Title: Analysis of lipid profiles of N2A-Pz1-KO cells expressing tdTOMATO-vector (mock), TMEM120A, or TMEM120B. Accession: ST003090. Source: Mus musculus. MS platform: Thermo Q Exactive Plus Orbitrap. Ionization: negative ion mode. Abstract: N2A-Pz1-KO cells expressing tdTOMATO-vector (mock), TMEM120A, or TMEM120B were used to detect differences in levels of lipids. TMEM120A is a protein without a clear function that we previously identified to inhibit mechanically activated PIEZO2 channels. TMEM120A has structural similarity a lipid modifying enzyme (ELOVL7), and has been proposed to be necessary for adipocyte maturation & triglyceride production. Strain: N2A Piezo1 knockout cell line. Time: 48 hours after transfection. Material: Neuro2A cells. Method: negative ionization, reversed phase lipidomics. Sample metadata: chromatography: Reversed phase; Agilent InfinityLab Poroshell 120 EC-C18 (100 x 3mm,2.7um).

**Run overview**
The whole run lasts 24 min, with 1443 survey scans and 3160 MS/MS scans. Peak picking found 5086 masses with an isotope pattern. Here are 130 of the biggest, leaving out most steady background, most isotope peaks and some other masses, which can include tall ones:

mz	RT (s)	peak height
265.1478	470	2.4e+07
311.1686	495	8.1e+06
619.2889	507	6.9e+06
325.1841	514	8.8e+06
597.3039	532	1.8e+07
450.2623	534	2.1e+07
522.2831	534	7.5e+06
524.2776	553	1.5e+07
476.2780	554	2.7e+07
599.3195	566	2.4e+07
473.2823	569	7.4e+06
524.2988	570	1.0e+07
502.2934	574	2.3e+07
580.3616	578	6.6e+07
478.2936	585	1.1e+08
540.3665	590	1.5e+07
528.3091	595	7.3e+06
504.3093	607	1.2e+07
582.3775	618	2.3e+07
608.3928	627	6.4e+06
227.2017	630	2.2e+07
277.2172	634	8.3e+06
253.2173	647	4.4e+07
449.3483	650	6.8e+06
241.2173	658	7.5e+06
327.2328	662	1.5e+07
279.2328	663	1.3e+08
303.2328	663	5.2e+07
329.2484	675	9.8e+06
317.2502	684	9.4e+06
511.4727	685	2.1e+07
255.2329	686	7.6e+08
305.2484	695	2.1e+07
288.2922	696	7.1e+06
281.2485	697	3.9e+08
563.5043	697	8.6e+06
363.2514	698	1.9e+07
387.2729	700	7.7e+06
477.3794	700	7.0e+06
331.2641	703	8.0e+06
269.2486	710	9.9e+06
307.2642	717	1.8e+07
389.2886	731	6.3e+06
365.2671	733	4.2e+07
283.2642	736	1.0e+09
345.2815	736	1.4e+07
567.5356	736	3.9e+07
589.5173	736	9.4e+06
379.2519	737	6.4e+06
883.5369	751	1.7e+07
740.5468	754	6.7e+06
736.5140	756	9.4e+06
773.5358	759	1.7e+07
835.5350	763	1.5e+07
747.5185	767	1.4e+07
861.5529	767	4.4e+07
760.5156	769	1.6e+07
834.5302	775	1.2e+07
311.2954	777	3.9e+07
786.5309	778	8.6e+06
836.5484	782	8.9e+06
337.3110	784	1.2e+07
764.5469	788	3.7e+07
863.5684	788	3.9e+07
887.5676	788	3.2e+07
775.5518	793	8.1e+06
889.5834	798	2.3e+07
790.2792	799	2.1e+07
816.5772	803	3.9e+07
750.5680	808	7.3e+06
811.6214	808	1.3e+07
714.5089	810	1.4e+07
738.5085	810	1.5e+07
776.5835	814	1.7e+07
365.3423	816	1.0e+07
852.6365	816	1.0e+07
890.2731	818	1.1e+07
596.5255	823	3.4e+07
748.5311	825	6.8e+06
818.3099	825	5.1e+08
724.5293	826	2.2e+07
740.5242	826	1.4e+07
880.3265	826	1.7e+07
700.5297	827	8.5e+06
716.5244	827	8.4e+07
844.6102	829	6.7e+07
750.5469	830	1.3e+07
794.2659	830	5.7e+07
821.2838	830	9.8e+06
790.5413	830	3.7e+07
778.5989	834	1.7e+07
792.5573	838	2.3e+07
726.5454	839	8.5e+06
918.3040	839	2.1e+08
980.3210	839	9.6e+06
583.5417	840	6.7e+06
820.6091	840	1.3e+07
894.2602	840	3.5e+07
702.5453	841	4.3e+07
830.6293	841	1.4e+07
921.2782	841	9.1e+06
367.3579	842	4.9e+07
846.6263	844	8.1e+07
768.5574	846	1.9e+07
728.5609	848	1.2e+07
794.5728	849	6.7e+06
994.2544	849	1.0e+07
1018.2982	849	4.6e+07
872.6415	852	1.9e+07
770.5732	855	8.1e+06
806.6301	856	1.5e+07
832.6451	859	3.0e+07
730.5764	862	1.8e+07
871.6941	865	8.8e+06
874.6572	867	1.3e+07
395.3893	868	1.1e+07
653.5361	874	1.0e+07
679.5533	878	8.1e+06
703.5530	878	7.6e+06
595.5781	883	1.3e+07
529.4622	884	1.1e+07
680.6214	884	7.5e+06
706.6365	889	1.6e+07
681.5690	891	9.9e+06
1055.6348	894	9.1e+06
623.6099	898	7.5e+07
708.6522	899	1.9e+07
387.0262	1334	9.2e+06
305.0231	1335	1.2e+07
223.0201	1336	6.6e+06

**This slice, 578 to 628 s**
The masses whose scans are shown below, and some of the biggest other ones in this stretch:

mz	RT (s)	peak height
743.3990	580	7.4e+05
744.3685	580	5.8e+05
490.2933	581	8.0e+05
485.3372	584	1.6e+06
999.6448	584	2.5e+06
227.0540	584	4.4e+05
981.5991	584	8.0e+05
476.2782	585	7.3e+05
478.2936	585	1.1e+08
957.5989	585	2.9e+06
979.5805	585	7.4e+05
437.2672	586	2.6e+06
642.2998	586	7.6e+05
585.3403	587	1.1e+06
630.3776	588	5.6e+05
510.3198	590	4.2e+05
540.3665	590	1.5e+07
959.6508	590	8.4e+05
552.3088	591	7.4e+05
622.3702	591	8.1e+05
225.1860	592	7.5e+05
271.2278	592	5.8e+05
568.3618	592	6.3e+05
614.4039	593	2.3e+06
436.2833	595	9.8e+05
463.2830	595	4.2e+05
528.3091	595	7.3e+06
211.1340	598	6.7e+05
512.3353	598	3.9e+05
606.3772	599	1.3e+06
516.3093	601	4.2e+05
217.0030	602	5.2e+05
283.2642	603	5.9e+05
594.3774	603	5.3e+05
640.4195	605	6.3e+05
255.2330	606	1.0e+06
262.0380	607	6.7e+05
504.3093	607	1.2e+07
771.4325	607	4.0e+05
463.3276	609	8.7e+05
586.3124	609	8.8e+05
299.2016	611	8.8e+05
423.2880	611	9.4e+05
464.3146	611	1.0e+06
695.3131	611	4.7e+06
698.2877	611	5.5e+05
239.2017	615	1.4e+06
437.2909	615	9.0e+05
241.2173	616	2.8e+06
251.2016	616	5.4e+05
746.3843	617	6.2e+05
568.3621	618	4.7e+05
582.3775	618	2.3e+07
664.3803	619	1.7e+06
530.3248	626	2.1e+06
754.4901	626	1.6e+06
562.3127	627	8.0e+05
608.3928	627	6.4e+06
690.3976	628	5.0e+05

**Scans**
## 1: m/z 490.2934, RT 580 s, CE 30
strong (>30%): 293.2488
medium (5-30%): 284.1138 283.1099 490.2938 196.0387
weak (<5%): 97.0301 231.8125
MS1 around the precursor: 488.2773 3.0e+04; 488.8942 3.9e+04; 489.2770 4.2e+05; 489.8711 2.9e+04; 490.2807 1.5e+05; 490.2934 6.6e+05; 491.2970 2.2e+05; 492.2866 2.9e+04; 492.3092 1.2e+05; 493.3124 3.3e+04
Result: Level 3: LPE 19:2 | C24H46NO7P | [M-H]-.
Peak assignments: 490.2938 precursor; 293.2488 C19H33O2-; 196.0387 C5H11NO5P-

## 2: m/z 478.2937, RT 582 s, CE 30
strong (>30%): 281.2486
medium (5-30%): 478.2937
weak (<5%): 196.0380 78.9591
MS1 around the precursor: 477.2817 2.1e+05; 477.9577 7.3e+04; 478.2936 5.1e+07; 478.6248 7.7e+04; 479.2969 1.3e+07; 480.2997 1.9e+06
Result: lysophosphatidylethanolamine; LPE 18:1; C23H46NO7P; [M-H]-. Double-bond position and branching are not determined.
Peak assignments: 478.2937 precursor; 281.2486 C18H33O2-; 196.0380 C5H11NO5P-

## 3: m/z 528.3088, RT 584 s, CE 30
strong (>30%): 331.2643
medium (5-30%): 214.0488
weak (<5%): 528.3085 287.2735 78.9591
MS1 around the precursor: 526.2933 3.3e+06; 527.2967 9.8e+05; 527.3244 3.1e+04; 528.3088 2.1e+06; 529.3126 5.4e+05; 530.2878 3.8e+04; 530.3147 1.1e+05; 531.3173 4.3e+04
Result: Lipid: LPE 22:4 (C27H48NO7P, [M-H]-).
Peak assignments: 528.3085 precursor; 331.2643 C22H35O2-; 214.0488 C5H13NO6P-

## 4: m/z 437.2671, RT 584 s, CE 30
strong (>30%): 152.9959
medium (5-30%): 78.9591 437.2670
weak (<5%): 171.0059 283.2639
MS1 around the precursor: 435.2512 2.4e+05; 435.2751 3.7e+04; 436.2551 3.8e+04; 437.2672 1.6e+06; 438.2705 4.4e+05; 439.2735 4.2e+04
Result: [M-H]- of LPA 18:0, C21H43O7P; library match, given at the level the spectrum supports. Compound class: lysophosphatidic acid.
Peak assignments: 437.2670 precursor; 283.2639 C18H35O2-; 171.0059 C3H8O6P-; 152.9959 C3H6O5P-; 78.9591 O3P-

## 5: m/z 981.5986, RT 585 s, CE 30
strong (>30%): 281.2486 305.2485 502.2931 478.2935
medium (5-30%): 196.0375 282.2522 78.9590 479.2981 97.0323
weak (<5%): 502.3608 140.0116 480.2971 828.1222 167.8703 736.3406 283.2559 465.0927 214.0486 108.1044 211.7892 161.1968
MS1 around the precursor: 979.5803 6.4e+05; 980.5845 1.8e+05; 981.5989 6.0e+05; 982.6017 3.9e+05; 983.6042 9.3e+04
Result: Tentatively the lipid LPE 19:2 (C24H46NO7P, [2M-H]-). Another ion of the same compound would help confirm this.
Peak assignments: 305.2485 C20H33O2-; 281.2486 C18H33O2-; 196.0375 C5H11NO5P-; 140.0116 C2H7NO4P-; 78.9590 O3P-

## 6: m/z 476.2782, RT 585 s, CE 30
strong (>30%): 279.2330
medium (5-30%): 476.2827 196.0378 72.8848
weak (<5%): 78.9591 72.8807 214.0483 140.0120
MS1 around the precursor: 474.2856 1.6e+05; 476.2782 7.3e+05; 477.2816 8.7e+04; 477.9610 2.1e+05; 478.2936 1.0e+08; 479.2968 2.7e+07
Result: [M-H]- of LPE 18:2, C23H44NO7P (rule-based lipid annotation). The chain is known only by its carbons and double bonds.
Peak assignments: 476.2827 precursor; 279.2330 C18H31O2-; 196.0378 C5H11NO5P-

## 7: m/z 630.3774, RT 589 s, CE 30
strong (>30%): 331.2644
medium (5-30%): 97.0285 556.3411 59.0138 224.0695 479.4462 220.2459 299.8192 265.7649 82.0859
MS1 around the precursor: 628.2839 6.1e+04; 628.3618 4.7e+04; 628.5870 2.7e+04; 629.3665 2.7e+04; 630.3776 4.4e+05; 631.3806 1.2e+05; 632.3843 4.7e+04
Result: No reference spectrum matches. Tentative formulas, best first: C32H57NO9P- 0.71. Top candidate: [M-H]- of C32H58NO9P. Under C32H57NO9P-: peaks explained: 556.3411 C29H51NO7P-, 331.2644 C22H35O2-, 224.0695 C7H15NO5P-, 97.0285 C5H5O2-, 59.0138 C2H3O2-.

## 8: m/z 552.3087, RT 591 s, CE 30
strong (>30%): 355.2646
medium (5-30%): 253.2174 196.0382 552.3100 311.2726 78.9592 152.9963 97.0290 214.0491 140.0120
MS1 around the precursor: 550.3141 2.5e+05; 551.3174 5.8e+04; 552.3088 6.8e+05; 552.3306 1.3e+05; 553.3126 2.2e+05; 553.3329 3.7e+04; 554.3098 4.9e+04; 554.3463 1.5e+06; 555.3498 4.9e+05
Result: Level 3: LPE 24:6 | C29H48NO7P | [M-H]-. Double-bond position and branching are not determined.
Peak assignments: 552.3100 precursor; 311.2726 C23H35-; 253.2174 C16H29O2-; 214.0491 C5H13NO6P-; 196.0382 C5H11NO5P-; 152.9963 C3H6O5P-; 140.0120 C2H7NO4P-; 97.0290 C5H5O2-; 78.9592 O3P-

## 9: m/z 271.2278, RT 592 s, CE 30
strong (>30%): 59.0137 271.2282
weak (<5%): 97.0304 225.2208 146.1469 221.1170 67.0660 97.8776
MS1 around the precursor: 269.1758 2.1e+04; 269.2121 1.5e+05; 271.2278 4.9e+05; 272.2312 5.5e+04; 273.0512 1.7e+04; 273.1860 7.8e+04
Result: Best ion formula, uncertain: C16H31O3-.
Peak assignments: 271.2282 precursor; 225.2208 C15H29O- loss of CH2O2; 97.0304 C5H5O2-; 59.0137 C2H3O2-

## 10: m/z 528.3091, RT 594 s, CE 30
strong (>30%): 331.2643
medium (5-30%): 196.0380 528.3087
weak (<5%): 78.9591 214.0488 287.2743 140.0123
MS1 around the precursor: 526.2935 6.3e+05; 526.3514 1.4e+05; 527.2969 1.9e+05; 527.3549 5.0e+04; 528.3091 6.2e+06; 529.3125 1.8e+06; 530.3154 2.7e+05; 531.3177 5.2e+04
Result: Level 3: LPE 22:4 | C27H48NO7P | [M-H]-. Double-bond position and branching are not determined.
Peak assignments: 528.3087 precursor; 331.2643 C22H35O2-; 196.0380 C5H11NO5P-; 78.9591 O3P-

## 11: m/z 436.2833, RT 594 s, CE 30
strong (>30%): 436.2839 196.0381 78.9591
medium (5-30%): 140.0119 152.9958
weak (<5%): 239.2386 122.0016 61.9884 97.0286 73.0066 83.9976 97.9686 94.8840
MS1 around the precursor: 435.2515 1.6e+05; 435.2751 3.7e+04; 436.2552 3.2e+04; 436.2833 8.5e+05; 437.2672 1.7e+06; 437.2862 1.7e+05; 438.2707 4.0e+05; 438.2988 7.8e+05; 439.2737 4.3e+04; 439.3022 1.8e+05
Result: Tentatively the lipid LPE O-16:1 (C21H44NO6P, [M-H]-).
Peak assignments: 436.2839 precursor; 239.2386 C16H31O-; 196.0381 C5H11NO5P-; 152.9958 C3H6O5P-; 140.0119 C2H7NO4P-; 122.0016 C2H5NO3P-; 78.9591 O3P-

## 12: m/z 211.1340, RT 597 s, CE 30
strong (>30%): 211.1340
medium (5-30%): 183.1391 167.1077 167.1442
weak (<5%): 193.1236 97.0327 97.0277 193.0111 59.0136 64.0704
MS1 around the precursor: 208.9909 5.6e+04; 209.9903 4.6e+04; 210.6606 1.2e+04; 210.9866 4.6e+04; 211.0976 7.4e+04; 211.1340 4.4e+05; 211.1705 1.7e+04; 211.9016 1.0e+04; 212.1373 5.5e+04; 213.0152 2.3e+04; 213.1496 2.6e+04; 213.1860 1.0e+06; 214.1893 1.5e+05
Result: Tentatively the lipid FA 12:2;O (C12H20O3, [M-H]-).
Peak assignments: 211.1340 precursor; 193.1236 C12H17O2- loss of H2O; 183.1391 C11H19O2- loss of CO; 167.1442 C11H19O- loss of CO2; 167.1077 C10H15O2- loss of C2H4O; 59.0136 C2H3O2-

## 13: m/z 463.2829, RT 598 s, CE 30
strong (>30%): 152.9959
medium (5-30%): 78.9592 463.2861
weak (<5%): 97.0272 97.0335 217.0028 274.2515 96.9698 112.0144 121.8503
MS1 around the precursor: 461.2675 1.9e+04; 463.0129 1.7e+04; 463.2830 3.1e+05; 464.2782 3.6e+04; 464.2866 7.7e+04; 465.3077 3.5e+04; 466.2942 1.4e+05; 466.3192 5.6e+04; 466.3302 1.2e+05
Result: Likely formula C23H45O7P ([M-H]-, ion C23H44O7P-). Likely class: Glycerophospholipids.
Peak assignments: 463.2861 precursor; 152.9959 C3H6O5P-; 78.9592 O3P-

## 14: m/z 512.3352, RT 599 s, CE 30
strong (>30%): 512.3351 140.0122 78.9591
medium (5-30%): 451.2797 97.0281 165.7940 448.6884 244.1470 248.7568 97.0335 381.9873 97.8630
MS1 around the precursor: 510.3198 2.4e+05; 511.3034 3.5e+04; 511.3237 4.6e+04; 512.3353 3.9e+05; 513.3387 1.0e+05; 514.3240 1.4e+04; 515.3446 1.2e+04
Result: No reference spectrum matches. Tentative formulas, best first: C24H51NO8P- 0.65. Under C24H51NO8P-: assigned product ions: 451.2797 C22H44O7P-, 140.0122 C2H7NO4P-, 78.9591 O3P-.

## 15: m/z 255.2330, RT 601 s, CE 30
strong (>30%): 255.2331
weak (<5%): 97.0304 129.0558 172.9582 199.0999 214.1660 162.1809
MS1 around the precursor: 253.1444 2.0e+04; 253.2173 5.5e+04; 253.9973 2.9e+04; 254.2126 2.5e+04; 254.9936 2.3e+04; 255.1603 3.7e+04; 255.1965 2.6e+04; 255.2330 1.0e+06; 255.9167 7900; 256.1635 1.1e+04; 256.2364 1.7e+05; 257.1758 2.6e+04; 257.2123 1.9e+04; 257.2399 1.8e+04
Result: Best ion formula, uncertain: C16H31O2-.

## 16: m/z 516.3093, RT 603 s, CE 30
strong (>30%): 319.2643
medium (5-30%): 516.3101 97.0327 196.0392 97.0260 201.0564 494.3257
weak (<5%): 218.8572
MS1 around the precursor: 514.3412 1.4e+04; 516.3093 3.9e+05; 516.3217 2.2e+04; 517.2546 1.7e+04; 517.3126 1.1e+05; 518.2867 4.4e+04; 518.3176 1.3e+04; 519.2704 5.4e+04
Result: Lipid: LPE 21:3 (C26H48NO7P, [M-H]-).
Peak assignments: 516.3101 precursor; 319.2643 C21H35O2-; 201.0564 C12H9O3-

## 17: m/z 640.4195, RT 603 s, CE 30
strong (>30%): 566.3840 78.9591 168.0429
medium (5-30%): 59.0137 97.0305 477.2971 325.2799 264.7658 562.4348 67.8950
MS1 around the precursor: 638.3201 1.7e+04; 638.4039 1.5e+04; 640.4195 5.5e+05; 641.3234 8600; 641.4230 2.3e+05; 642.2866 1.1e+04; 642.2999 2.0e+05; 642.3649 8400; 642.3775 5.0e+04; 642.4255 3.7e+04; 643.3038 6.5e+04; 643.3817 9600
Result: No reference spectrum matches. Tentative formulas, best first: C31H63NO10P- 0.79. Under C31H63NO10P-: fragments: 566.3840 C28H57NO8P-, 477.2971 C24H46O7P-, 168.0429 C4H11NO4P-, 97.0305 C5H5O2-, 78.9591 O3P-, 59.0137 C2H3O2-.

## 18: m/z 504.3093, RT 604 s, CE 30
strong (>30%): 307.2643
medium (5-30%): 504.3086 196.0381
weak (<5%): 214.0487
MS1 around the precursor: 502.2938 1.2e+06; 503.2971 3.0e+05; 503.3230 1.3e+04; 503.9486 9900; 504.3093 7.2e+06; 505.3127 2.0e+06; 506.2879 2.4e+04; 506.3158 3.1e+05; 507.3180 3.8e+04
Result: Fragments are those of a lysophosphatidylethanolamine. Mass fits LPE 20:2, C25H48NO7P, as [M-H]-.
Peak assignments: 504.3086 precursor; 307.2643 C20H35O2-; 196.0381 C5H11NO5P-

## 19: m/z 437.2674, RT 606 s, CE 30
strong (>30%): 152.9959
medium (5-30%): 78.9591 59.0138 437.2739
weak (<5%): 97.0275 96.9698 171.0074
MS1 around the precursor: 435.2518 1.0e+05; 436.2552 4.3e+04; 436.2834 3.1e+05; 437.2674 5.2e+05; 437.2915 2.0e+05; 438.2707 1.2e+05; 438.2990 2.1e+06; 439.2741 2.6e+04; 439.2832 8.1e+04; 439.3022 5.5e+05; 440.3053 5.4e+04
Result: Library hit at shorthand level: LPA 18:0 | C21H43O7P | [M-H]-. Branching and the place of the chain on the backbone are not determined. Belongs to lysophosphatidic acid.
Peak assignments: 171.0074 C3H8O6P-; 152.9959 C3H6O5P-; 96.9698 H2O4P-; 78.9591 O3P-

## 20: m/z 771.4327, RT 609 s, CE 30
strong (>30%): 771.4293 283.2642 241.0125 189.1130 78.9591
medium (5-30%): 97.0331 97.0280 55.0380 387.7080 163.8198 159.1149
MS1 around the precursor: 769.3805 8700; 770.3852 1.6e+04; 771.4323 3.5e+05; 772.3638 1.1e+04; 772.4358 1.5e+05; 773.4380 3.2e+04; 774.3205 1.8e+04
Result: Likely the lipid PI 26:0 (C35H67O13P, [M+HCOO]-).
Peak assignments: 771.4293 precursor; 283.2642 C18H35O2-; 189.1130 C9H17O4-; 78.9591 O3P-

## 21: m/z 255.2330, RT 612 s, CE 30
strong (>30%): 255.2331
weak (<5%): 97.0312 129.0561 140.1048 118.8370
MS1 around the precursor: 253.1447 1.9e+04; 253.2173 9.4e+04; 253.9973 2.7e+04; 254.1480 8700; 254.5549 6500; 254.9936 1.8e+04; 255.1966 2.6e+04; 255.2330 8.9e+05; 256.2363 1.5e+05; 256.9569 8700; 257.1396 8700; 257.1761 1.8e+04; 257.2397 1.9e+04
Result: Best ion formula, uncertain: C16H31O2-. Possibly formed in the source.

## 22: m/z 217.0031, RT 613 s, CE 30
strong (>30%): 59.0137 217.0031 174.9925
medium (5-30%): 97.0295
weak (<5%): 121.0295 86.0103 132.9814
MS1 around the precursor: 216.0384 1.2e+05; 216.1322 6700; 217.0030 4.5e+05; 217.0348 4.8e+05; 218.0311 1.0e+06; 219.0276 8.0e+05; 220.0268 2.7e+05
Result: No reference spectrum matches. Tentative formulas, best first: C6H6N2O5P- 0.13. Neutral losses: C2H2O to 174.9925. Fragments with one fitting formula: 59.0137 C2H3O2-. The spectrum may be mixed.

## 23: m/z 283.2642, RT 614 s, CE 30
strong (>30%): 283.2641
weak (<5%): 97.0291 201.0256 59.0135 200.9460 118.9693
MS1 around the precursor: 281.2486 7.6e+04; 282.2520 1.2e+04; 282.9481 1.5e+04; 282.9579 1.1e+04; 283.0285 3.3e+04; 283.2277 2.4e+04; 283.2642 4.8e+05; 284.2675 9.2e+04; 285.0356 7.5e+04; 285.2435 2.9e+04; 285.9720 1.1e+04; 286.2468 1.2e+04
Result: Ion formula C18H35O2-; adduct and structure open.

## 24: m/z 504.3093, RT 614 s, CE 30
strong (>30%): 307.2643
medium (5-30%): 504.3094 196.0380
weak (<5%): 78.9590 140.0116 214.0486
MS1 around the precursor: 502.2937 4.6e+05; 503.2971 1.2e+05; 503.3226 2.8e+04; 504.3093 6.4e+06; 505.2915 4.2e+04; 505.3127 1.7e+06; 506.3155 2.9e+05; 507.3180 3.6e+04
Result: Lipid: LPE 20:2 (C25H48NO7P, [M-H]-).
Peak assignments: 504.3094 precursor; 307.2643 C20H35O2-; 196.0380 C5H11NO5P-

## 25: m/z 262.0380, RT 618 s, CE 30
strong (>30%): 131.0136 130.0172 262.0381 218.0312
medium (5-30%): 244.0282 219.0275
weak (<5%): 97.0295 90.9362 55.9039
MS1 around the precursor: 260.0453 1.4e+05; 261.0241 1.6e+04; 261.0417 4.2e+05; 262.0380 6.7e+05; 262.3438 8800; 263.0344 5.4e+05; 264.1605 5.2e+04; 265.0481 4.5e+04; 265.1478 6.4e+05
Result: Reads as metal adduct ion.

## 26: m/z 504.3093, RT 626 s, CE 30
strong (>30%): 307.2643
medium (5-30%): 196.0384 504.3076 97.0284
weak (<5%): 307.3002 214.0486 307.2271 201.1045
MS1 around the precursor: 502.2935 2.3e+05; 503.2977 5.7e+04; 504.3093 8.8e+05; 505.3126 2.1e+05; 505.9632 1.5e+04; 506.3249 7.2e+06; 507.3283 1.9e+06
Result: Fragments are those of a lysophosphatidylethanolamine. Mass fits LPE 20:2, C25H48NO7P, as [M-H]-.
Peak assignments: 504.3076 precursor; 307.2643 C20H35O2-; 196.0384 C5H11NO5P-; 97.0284 C5H5O2-

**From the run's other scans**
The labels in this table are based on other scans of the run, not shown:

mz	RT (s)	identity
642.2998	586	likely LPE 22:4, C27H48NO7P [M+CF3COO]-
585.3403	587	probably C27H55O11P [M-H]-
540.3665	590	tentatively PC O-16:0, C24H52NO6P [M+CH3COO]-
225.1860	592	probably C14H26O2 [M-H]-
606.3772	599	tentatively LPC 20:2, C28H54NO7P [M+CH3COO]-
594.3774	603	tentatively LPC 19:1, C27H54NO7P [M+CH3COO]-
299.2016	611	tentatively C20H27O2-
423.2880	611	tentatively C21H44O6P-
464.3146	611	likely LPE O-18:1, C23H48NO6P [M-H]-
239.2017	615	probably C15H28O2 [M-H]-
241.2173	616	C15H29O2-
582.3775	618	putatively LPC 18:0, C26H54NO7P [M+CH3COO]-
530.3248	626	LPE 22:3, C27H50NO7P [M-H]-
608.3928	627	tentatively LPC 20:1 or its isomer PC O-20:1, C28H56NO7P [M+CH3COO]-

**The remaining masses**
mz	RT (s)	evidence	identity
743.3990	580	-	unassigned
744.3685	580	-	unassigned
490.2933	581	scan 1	LPE 19:2, C24H46NO7P [M-H]-
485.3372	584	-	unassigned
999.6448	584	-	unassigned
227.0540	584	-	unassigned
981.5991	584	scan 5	tentatively LPE 19:2, C24H46NO7P [2M-H]-
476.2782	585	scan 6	LPE 18:2, C23H44NO7P [M-H]-
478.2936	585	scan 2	LPE 18:1, C23H46NO7P [M-H]-
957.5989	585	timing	probably [2M-H]- of the molecule that gives 478.2936 (LPE 18:1)
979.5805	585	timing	probably [2M+Na-2H]- of the molecule that gives 478.2936 (LPE 18:1)
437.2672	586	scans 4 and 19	putatively LPA 18:0, C21H43O7P [M-H]-
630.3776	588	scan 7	unassigned
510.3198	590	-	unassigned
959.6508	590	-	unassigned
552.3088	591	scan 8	LPE 24:6, C29H48NO7P [M-H]-
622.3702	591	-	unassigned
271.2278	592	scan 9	tentatively C16H31O3-
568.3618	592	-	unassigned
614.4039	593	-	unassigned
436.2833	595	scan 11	tentatively LPE O-16:1, C21H44NO6P [M-H]-
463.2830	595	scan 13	probably C23H45O7P [M-H]-
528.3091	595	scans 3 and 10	LPE 22:4, C27H48NO7P [M-H]-
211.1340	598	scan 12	tentatively FA 12:2;O, C12H20O3 [M-H]-
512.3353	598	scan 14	unassigned
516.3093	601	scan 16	LPE 21:3, C26H48NO7P [M-H]-
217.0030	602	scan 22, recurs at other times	unassigned (perhaps background, or a peak's tail)
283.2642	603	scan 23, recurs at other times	probably C18H35O2- (perhaps background, or a peak's tail)
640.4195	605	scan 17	unassigned
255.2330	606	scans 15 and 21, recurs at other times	tentatively C16H31O2- (perhaps background, or a peak's tail)
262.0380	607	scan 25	probably a metal adduct ion
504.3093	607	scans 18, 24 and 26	LPE 20:2, C25H48NO7P [M-H]-
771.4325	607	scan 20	likely PI 26:0, C35H67O13P [M+HCOO]-
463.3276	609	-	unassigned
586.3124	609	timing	probably [M-H+CH3COONa]- of the molecule that gives 504.3093 (LPE 20:2)
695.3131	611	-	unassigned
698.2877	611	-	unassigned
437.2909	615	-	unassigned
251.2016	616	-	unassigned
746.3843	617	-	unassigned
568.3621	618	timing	probably [M+HCOO]- of the molecule that gives 582.3775 (putatively LPC 18:0)
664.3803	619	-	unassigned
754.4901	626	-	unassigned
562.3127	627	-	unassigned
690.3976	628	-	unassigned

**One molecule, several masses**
- At 585 s, 3 masses probably come from one molecule, LPE 18:1 (C23H46NO7P): 478.2936 [M-H]-, 957.5989 [2M-H]- and 979.5805 [2M+Na-2H]-.
- At 607 s, 2 masses probably come from one molecule, LPE 20:2 (C25H48NO7P): 504.3093 [M-H]- and 586.3124 [M-H+CH3COONa]-.
- At 618 s, 2 masses probably come from one molecule, putatively LPC 18:0 (C26H54NO7P): 582.3775 [M+CH3COO]- and 568.3621 [M+HCOO]-.